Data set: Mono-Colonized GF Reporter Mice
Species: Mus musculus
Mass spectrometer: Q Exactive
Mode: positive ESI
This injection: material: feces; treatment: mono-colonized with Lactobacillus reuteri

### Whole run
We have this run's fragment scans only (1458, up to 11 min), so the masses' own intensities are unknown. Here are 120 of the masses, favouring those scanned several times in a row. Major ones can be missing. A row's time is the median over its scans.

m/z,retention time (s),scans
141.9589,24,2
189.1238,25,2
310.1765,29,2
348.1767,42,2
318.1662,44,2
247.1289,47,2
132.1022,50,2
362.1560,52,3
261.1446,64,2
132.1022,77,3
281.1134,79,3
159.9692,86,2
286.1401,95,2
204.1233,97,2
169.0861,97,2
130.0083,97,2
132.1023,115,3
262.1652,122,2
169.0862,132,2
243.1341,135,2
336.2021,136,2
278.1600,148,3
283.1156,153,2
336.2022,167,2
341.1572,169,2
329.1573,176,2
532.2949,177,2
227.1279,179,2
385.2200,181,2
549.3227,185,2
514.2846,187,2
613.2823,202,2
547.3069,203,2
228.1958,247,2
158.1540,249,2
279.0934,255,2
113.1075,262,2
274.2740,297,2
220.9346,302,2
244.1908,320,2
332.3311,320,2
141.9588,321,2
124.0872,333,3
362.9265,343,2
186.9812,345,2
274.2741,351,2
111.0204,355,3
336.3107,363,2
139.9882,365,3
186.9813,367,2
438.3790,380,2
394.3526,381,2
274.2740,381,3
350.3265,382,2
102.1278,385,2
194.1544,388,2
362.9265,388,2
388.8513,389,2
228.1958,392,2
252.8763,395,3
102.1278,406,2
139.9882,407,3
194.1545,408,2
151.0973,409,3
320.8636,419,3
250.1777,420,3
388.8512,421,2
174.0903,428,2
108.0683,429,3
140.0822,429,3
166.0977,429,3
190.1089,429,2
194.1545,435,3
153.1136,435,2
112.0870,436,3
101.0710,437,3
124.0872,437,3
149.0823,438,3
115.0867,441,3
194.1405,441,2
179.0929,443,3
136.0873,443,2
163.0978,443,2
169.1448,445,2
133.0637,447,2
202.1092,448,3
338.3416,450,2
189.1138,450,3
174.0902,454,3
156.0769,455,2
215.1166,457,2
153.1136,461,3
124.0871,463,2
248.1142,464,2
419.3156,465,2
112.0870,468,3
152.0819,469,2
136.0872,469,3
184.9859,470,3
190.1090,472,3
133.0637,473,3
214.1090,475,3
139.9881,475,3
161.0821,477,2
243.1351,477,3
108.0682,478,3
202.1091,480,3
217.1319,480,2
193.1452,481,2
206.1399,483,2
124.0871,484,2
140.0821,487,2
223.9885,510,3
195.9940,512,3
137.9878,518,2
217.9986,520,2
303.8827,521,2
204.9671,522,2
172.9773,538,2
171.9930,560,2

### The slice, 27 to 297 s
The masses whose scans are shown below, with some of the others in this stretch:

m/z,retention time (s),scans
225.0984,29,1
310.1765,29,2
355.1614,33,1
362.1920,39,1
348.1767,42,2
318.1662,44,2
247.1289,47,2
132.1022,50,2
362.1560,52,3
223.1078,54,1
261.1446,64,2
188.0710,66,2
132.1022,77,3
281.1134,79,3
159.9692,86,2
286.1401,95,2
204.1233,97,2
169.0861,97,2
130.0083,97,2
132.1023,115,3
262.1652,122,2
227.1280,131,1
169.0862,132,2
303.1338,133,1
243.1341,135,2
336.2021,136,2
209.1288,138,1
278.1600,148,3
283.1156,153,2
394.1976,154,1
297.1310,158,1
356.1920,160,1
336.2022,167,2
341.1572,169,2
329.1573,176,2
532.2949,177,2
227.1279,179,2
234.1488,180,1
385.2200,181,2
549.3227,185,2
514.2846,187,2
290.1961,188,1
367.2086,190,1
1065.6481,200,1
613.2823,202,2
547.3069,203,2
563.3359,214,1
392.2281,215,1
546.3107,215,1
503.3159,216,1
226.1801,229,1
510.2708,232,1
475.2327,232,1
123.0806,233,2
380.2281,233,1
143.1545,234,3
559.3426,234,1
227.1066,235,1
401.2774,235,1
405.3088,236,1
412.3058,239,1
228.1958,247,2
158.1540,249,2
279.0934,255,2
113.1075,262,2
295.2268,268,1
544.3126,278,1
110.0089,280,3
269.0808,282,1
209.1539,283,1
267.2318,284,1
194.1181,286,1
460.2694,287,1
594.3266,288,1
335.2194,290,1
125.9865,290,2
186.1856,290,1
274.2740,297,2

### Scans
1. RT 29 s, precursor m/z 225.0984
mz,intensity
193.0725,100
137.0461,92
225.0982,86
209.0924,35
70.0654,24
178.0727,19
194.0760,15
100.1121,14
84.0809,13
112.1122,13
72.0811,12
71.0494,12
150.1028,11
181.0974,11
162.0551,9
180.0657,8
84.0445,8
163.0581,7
C9H13N4O3+; most likely C9H12N4O3 as [M+H]+. No structure assigned. Estimated probability 0.94. Likely class: Imidazopyrimidines.
Assigned peaks: 70.0654 = C4H8N+; 71.0494 = C4H7O+; 72.0811 = C4H10N+; 84.0445 = C4H6NO+; 84.0809 = C5H10N+; 137.0461 = C5H5N4O+; 150.1028 = C8H12N3+; 193.0725 = C8H9N4O2+; 225.0982 = precursor

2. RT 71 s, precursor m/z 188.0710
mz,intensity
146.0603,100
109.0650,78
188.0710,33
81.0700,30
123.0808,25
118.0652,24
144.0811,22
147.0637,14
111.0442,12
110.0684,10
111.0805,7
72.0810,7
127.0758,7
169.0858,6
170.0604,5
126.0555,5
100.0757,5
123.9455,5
Tentative composition C11H10NO2+. Estimated probability 0.81.
Assigned peaks: 111.0442 = C6H7O2+; 118.0652 = C8H8N+; 144.0811 = C10H10N+; 146.0603 = C9H8NO+; 170.0604 = C11H8NO+; 188.0710 = precursor

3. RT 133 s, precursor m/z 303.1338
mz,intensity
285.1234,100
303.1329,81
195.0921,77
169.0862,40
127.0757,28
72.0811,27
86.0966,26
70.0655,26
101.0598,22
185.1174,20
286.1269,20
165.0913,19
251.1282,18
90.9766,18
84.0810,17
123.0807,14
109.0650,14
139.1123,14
Tentative composition C16H19N2O4+. Estimated probability 0.55.
Assigned peaks: 70.0655 = C4H8N+; 72.0811 = C4H10N+; 84.0810 = C5H10N+; 86.0966 = C5H12N+; 101.0598 = C5H9O2+; 109.0650 = C7H9O+; 123.0807 = C8H11O+; 127.0757 = C7H11O2+; 139.1123 = C9H15O+; 165.0913 = C10H13O2+; 169.0862 = C9H13O3+; 195.0921 = C13H11N2+; 285.1234 = C16H17N2O3+; 303.1329 = precursor

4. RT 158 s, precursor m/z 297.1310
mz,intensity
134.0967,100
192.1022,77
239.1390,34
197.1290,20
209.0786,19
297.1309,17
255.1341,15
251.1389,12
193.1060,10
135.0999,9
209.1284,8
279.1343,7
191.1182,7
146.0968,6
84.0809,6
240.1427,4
Tentative composition C13H22NaO6+. This scan alone may not settle the call. Much of the strong signal is not assigned to this ion.

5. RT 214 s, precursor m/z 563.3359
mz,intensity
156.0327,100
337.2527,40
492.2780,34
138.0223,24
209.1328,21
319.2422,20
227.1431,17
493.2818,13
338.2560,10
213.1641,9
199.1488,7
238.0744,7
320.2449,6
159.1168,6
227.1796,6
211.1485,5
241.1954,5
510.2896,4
[M+NH4]+ of C27H47NO8S, probably CC(CCC(=O)NC(CO)CS(=O)(=O)O)C1CCC2C3C(O)CC4CC(O)CCC4(C)C3CC(O)C12C. Estimated probability 0.70. Likely class: Steroids and steroid derivatives.
Candidates for C27H47NO8S [M+NH4]+, with the chance of each: 0.70 CC(CCC(=O)NC(CO)CS(=O)(=O)O)C1CCC2C3C(O)CC4CC(O)CCC4(C)C3CC(O)C12C; 0.30 not listed
Assigned peaks: 138.0223 = C3H8NO3S+; 156.0327 = C3H10NO4S+; 159.1168 = C12H15+; 199.1488 = C15H19+; 211.1485 = C16H19+; 213.1641 = C16H21+; 227.1431 = C16H19O+; 227.1796 = C17H23+; 238.0744 = C8H16NO5S+ from *C(C)CCC(=O)NC(CO)CS(=O)(=O)O; 241.1954 = C18H25+; 492.2780 = C27H42NO5S+; 510.2896 = C27H44NO6S+

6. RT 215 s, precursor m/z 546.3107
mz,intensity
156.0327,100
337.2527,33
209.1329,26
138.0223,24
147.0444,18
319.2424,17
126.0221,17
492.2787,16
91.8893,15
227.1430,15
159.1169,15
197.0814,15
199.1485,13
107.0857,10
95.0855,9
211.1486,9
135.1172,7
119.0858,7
Appears at about the same time as scan 5, and the two masses fit one molecule, C27H47NO8S, as [M+NH4]+ there and [M+H]+ here. So this ion is probably C27H48NO8S+.
Candidates for C27H47NO8S [M+H]+, with the chance of each: 0.45 CC(CCC(=O)NC(CO)CS(=O)(=O)O)C1CCC2C3C(O)CC4CC(O)CCC4(C)C3CC(O)C12C; 0.07 CC(CCC(=O)NCC(O)CS(=O)(=O)O)C1CCC2C3C(O)CC4CC(O)CCC4(C)C3CC(O)C12C (in silico); 0.48 not listed
Assigned peaks: 95.0855 = C7H11+; 107.0857 = C8H11+; 119.0858 = C9H11+; 126.0221 = C2H8NO3S+; 135.1172 = C10H15+; 138.0223 = C3H8NO3S+; 147.0444 = C9H7O2+; 156.0327 = C3H10NO4S+; 159.1169 = C12H15+; 197.0814 = C10H13O4+; 199.1485 = C15H19+; 209.1329 = C16H17+; 211.1486 = C16H19+; 227.1430 = C16H19O+; 319.2424 = C24H31+; 337.2527 = C24H33O+; 492.2787 = C27H42NO5S+

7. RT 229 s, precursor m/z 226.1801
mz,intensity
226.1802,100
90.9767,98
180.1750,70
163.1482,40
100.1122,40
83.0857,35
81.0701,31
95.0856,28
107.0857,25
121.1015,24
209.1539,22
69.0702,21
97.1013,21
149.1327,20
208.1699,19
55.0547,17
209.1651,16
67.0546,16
Tentative composition C13H24NO2+. Estimated probability 0.88.
Assigned peaks: 55.0547 = C4H7+; 67.0546 = C5H7+; 69.0702 = C5H9+; 81.0701 = C6H9+; 83.0857 = C6H11+; 95.0856 = C7H11+; 97.1013 = C7H13+; 100.1122 = C6H14N+; 107.0857 = C8H11+; 121.1015 = C9H13+; 149.1327 = C11H17+; 163.1482 = C12H19+; 180.1750 = C12H22N+; 208.1699 = C13H22NO+; 209.1539 = C13H21O2+; 226.1802 = precursor

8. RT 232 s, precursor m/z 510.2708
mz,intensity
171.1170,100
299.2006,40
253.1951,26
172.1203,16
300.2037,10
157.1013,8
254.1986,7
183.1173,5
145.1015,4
Tentative composition C26H40NO9+. Estimated probability 0.58.
Assigned peaks: 145.1015 = C11H13+; 157.1013 = C12H13+; 171.1170 = C13H15+; 183.1173 = C14H15+; 253.1951 = C19H25+; 299.2006 = C20H27O2+

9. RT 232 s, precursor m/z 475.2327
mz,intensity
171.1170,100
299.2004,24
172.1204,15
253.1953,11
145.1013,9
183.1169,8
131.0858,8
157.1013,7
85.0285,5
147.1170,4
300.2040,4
C26H35O8+; most likely C26H34O8 as [M+H]+. No structure assigned. Estimated probability 0.90.
Assigned peaks: 85.0285 = C4H5O2+; 131.0858 = C10H11+; 145.1013 = C11H13+; 147.1170 = C11H15+; 157.1013 = C12H13+; 171.1170 = C13H15+; 183.1169 = C14H15+; 253.1953 = C19H25+; 299.2004 = C20H27O2+

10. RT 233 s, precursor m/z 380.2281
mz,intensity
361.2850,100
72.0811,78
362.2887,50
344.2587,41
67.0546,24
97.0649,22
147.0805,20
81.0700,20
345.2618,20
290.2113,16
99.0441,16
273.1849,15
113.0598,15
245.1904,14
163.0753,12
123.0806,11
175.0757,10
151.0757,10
Ion formula C17H34NO8+; adduct and structure open. This scan alone may not settle the call.

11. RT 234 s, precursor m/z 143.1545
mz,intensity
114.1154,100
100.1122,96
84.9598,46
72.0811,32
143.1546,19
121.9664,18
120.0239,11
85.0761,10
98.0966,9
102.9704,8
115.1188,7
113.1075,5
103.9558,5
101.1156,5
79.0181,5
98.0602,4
C8H19N2+; most likely C8H18N2 as [M+H]+. No structure assigned. Estimated probability 0.74.
Assigned peaks: 72.0811 = C4H10N+; 85.0761 = C4H9N2+; 98.0966 = C6H12N+; 100.1122 = C6H14N+; 113.1075 = C6H13N2+; 143.1546 = precursor

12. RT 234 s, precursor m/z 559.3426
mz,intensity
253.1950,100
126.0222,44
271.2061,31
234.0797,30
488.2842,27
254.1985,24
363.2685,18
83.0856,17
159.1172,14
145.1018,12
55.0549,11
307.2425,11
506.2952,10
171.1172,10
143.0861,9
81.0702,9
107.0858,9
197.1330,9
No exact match. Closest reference: (((3a,7a,12a)-3,7,12-trihydroxy-24-oxocholan-22-en-24-yl)amino)ethanesulfonic acid, CC(C=CC(=O)NCCS(=O)(=O)O)C1CCC2C3C(O)CC4CC(O)CCC4(C)C3CC(O)C12C ([M+NH4]+ 531.3098), shifted by +28.0313 (+C2H4). Likely C28H47NO7S, observed as [M+NH4]+. The scaffold is a hypothesis.
Assigned peaks: 81.0702 = C6H9+; 83.0856 = C6H11+; 107.0858 = C8H11+; 126.0222 = C2H8NO3S+; 143.0861 = C11H11+; 145.1018 = C11H13+; 159.1172 = C12H15+; 171.1172 = C13H15+; 197.1330 = C15H17+; 253.1950 = C19H25+; 271.2061 = C19H27O+

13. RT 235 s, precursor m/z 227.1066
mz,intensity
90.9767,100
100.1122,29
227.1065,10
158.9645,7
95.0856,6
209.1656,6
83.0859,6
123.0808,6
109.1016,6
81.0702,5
Tentative composition C15H15O2+. This scan alone may not settle the call. Much of the strong signal is not assigned to this ion.

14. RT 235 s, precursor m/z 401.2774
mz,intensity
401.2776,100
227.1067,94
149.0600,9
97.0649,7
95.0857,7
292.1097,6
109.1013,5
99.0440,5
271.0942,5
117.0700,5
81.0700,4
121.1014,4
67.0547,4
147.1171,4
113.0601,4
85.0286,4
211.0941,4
Tentative composition C22H38N2NaO3+. Another ion of the same compound would help confirm this.

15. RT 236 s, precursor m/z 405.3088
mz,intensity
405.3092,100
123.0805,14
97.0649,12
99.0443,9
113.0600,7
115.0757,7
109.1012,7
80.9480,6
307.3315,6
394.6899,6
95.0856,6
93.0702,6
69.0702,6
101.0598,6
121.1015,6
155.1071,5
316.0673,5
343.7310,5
C22H42N2NaO3+; most likely C22H42N2O3 as [M+Na]+. No structure assigned. Another ion of the same compound would help confirm this. Estimated probability 0.92.
Assigned peaks: 69.0702 = C5H9+; 93.0702 = C7H9+; 95.0856 = C7H11+; 97.0649 = C6H9O+; 99.0443 = C5H7O2+; 101.0598 = C5H9O2+; 109.1012 = C8H13+; 113.0600 = C6H9O2+; 115.0757 = C6H11O2+; 121.1015 = C9H13+; 123.0805 = C8H11O+; 155.1071 = C9H15O2+; 405.3092 = precursor

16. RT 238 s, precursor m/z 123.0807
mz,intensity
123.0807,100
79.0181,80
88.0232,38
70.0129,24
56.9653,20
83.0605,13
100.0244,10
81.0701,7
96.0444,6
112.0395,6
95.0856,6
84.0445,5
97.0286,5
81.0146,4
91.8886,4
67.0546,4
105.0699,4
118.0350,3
C8H11O+; most likely C8H10O as [M+H]+. No structure assigned.

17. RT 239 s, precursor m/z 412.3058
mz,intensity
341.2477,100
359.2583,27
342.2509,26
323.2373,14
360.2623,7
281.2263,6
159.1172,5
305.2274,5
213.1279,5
Tentatively Norcholic acid, CC(CC(=O)O)C1CCC2C3C(O)CC4CC(O)CCC4(C)C3CC(O)C12C (C23H38O5, [M+NH4]+). Estimated probability 0.53. Likely class: Steroids and steroid derivatives.
Candidates for C23H38O5 [M+NH4]+, with the chance of each: 0.53 Norcholic acid, CC(CC(=O)O)C1CCC2C3C(O)CC4CC(O)CCC4(C)C3CC(O)C12C; 0.08 CC(CCC(=O)O)C1CCC2C1C(O)CC1C2C(O)CC2CC(O)CCC21C; 0.05 CC(CCC(=O)O)C1CCC2C3C(O)CC4CC(O)CCC4C3CC(O)C12C; 0.04 Noravicholic acid, CC(CC(=O)O)C1C(O)CC2C3C(O)CC4CC(O)CCC4(C)C3CCC21C; 0.04 CC(CCC(=O)O)C1C(O)CC2C1CCC1C2C(O)CC2CC(O)CCC21C; 0.26 not listed
Assigned peaks: 159.1172 = C12H15+; 213.1279 = C15H17O+; 281.2263 = C21H29+; 323.2373 = C23H31O+; 341.2477 = C23H33O2+; 359.2583 = C23H35O3+

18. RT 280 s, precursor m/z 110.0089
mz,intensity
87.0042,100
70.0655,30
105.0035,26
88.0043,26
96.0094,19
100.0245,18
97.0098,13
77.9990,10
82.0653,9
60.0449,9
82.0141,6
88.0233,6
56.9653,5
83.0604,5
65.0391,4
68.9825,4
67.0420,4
Probably not a sample metabolite as such: magnesium adduct ion, MgC3H4NO2+. Estimated probability 0.94.

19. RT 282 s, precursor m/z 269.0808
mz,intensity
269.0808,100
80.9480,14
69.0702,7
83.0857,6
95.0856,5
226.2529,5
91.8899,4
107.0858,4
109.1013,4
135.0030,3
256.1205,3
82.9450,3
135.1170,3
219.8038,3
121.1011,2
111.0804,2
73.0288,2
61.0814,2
Tentative composition C16H13O4+. Another ion of the same compound would help confirm this.

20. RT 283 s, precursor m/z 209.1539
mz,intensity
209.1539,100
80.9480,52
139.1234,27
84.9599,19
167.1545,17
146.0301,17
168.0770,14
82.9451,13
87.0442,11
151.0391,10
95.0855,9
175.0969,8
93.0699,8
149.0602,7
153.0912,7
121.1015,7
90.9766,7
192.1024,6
Ion formula C13H21O2+; adduct and structure open. This scan alone may not settle the call. Much of the strong signal is not assigned to this ion.

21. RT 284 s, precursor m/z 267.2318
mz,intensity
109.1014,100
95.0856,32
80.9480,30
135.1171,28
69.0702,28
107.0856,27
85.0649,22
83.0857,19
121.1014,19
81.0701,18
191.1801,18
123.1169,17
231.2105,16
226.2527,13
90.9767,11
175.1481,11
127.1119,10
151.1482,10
C17H31O2+; most likely C17H30O2 as [M+H]+. No structure assigned. Estimated probability 0.82.
Candidates for C17H30O2 [M+H]+, with the chance of each: 0.06 CC1(O)CC2C(C)(CCC3C(C)(C)CCCC32C)O1; 0.04 CC(=O)CCCC(C)C1CCC2C(O)CCCC12C; 0.04 CC1(C)CCCC2(C)C1C(O)CC1(C)OCCCC12; 0.86 not listed
Assigned peaks: 69.0702 = C5H9+; 81.0701 = C6H9+; 83.0857 = C6H11+; 85.0649 = C5H9O+; 95.0856 = C7H11+; 107.0856 = C8H11+; 109.1014 = C8H13+; 121.1014 = C9H13+; 123.1169 = C9H15+; 127.1119 = C8H15O+; 135.1171 = C10H15+; 151.1482 = C11H19+; 191.1801 = C14H23+; 231.2105 = C17H27+

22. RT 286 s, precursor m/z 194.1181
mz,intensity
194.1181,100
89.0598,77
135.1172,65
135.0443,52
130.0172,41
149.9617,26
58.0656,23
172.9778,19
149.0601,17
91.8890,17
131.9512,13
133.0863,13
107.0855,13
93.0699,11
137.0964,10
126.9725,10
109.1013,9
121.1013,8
Tentative composition C11H16NO2+. This scan alone may not settle the call. Estimated probability 0.84.
Assigned peaks: 58.0656 = C3H8N+; 93.0699 = C7H9+; 107.0855 = C8H11+; 109.1013 = C8H13+; 121.1013 = C9H13+; 135.0443 = C8H7O2+; 135.1172 = C10H15+; 137.0964 = C9H13O+; 149.0601 = C9H9O2+; 194.1181 = precursor

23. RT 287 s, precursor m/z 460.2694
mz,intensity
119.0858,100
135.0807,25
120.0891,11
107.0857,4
Tentative composition C26H38NO6+. This scan alone may not settle the call. Estimated probability 0.70.
Assigned peaks: 107.0857 = C8H11+; 119.0858 = C9H11+; 135.0807 = C9H11O+

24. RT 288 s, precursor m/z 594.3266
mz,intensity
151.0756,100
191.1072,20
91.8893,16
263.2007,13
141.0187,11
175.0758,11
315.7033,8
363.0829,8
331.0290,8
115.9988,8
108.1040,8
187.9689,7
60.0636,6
C31H48NO10+; most likely C31H44O10 as [M+NH4]+. No structure assigned. This scan alone may not settle the call. Estimated probability 0.88.
Assigned peaks: 141.0187 = C6H5O4+; 151.0756 = C9H11O2+; 175.0758 = C11H11O2+; 191.1072 = C12H15O2+; 263.2007 = C17H27O2+

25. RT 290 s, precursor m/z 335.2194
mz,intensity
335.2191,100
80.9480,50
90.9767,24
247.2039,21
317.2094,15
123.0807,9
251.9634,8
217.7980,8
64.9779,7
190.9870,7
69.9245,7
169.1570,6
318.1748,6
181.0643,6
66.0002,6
Ion formula C18H32NaO4+; adduct and structure open. This scan alone may not settle the call.

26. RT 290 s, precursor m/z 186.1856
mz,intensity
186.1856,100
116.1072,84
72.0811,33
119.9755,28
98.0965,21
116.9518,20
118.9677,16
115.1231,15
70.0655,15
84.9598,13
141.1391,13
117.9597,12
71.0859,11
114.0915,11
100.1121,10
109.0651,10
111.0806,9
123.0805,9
C11H24NO+; most likely C11H23NO as [M+H]+. No structure assigned. Estimated probability 0.85.
Candidates for C11H23NO [M+H]+, with the chance of each: 0.07 CCC(C)CNC(=O)C(C)C(C)C (in silico); 0.04 2,3-dimethyl-N-(3-methylbutyl)butanamide, CC(C)CCNC(=O)C(C)C(C)C; 0.89 not listed
Assigned peaks: 70.0655 = C4H8N+; 71.0859 = C5H11+; 72.0811 = C4H10N+; 98.0965 = C6H12N+; 100.1121 = C6H14N+; 114.0915 = C6H12NO+; 116.1072 = C6H14NO+; 186.1856 = precursor

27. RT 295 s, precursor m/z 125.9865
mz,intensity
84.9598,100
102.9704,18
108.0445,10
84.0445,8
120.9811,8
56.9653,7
Probably not a sample metabolite as such: calcium adduct ion, CaC3H4NO2+. Estimated probability 0.65.

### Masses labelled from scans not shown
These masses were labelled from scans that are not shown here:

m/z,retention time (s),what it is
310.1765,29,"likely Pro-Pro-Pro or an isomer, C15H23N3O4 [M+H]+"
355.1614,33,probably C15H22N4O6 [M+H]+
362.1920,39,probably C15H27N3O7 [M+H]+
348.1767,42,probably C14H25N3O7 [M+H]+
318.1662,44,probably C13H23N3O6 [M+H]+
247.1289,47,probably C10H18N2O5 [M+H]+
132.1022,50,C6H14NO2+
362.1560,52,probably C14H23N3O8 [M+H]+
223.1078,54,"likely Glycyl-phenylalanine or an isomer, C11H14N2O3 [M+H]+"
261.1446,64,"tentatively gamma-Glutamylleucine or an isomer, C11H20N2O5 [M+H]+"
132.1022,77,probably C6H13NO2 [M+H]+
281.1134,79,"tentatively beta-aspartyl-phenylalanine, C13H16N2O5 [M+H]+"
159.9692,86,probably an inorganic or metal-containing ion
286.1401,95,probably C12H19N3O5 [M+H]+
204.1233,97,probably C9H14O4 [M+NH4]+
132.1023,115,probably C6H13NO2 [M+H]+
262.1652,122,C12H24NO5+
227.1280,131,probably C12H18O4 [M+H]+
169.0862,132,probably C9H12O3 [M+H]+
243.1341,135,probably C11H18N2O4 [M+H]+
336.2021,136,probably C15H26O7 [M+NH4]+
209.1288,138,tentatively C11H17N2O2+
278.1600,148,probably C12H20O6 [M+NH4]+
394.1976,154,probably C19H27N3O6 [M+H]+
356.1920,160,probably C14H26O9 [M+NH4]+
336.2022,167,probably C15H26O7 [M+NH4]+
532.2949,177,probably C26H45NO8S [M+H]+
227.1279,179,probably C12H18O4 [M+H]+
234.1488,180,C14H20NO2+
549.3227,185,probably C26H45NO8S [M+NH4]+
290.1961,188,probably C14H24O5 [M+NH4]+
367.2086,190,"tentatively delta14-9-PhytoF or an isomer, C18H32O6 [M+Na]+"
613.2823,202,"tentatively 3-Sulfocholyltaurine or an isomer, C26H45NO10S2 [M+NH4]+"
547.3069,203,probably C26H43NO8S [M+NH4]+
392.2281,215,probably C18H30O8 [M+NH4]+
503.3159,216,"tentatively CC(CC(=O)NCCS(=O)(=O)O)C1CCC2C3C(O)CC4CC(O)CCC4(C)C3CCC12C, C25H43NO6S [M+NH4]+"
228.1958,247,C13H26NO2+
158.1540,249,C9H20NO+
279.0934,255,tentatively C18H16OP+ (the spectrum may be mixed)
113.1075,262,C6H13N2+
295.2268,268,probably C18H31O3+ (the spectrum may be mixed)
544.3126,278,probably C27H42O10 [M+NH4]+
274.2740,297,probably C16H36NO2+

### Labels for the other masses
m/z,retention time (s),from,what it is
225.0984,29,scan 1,probably C9H12N4O3 [M+H]+
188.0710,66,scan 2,tentatively C11H10NO2+
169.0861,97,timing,probably [M+H-H2O]+ of the molecule that gives 204.1233 (C9H14O4)
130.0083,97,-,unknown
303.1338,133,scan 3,tentatively C16H19N2O4+
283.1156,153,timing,probably [M+Na]+ of the molecule that gives 278.1600 (C12H20O6)
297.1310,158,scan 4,tentatively C13H22NaO6+ (the spectrum may be mixed)
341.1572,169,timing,probably [M+Na]+ of the molecule that gives 336.2022 (C15H26O7)
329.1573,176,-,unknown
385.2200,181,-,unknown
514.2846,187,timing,probably [M+H-H2O]+ of the molecule that gives 549.3227 (C26H45NO8S)
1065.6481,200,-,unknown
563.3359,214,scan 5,"likely CC(CCC(=O)NC(CO)CS(=O)(=O)O)C1CCC2C3C(O)CC4CC(O)CCC4(C)C3CC(O)C12C, C27H47NO8S [M+NH4]+"
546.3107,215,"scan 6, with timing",probably [M+H]+ of the molecule that gives 563.3359 (C27H47NO8S)
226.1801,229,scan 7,tentatively C13H24NO2+
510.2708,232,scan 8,tentatively C26H40NO9+
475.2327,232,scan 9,probably C26H34O8 [M+H]+
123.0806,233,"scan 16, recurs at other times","probably C8H10O [M+H]+ (perhaps background, or a peak's tail)"
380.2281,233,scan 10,probably C17H34NO8+
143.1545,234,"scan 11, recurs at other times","probably C8H18N2 [M+H]+ (perhaps background, or a peak's tail)"
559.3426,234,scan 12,probably C28H47NO7S [M+NH4]+
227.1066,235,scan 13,tentatively C15H15O2+ (the spectrum may be mixed)
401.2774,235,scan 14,tentatively C22H38N2NaO3+
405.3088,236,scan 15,probably C22H42N2O3 [M+Na]+
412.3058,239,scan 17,"tentatively Norcholic acid, C23H38O5 [M+NH4]+"
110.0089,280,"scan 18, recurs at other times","probably a magnesium adduct ion (perhaps background, or a peak's tail)"
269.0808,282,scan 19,tentatively C16H13O4+
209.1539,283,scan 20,probably C13H21O2+ (the spectrum may be mixed)
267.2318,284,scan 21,probably C17H30O2 [M+H]+
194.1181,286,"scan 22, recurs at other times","tentatively C11H16NO2+ (perhaps background, or a peak's tail)"
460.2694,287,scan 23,tentatively C26H38NO6+
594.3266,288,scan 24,probably C31H44O10 [M+NH4]+
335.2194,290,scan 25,probably C18H32NaO4+
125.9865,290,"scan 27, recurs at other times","probably a calcium adduct ion (perhaps background, or a peak's tail)"
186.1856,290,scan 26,probably C11H23NO [M+H]+

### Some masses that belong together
- At 97 s, 2 masses probably come from one molecule, C9H14O4: 204.1233 [M+NH4]+ and 169.0861 [M+H-H2O]+.
- At 148 s, 2 masses probably come from one molecule, C12H20O6: 278.1600 [M+NH4]+ and 283.1156 [M+Na]+.
- At 167 s, 2 masses probably come from one molecule, C15H26O7: 336.2022 [M+NH4]+ and 341.1572 [M+Na]+.
- At 185 s, 2 masses probably come from one molecule, C26H45NO8S: 549.3227 [M+NH4]+ and 514.2846 [M+H-H2O]+.
- At 214 s, 2 masses probably come from one molecule, likely CC(CCC(=O)NC(CO)CS(=O)(=O)O)C1CCC2C3C(O)CC4CC(O)CCC4(C)C3CC(O)C12C (C27H47NO8S): 563.3359 [M+NH4]+ and 546.3107 [M+H]+.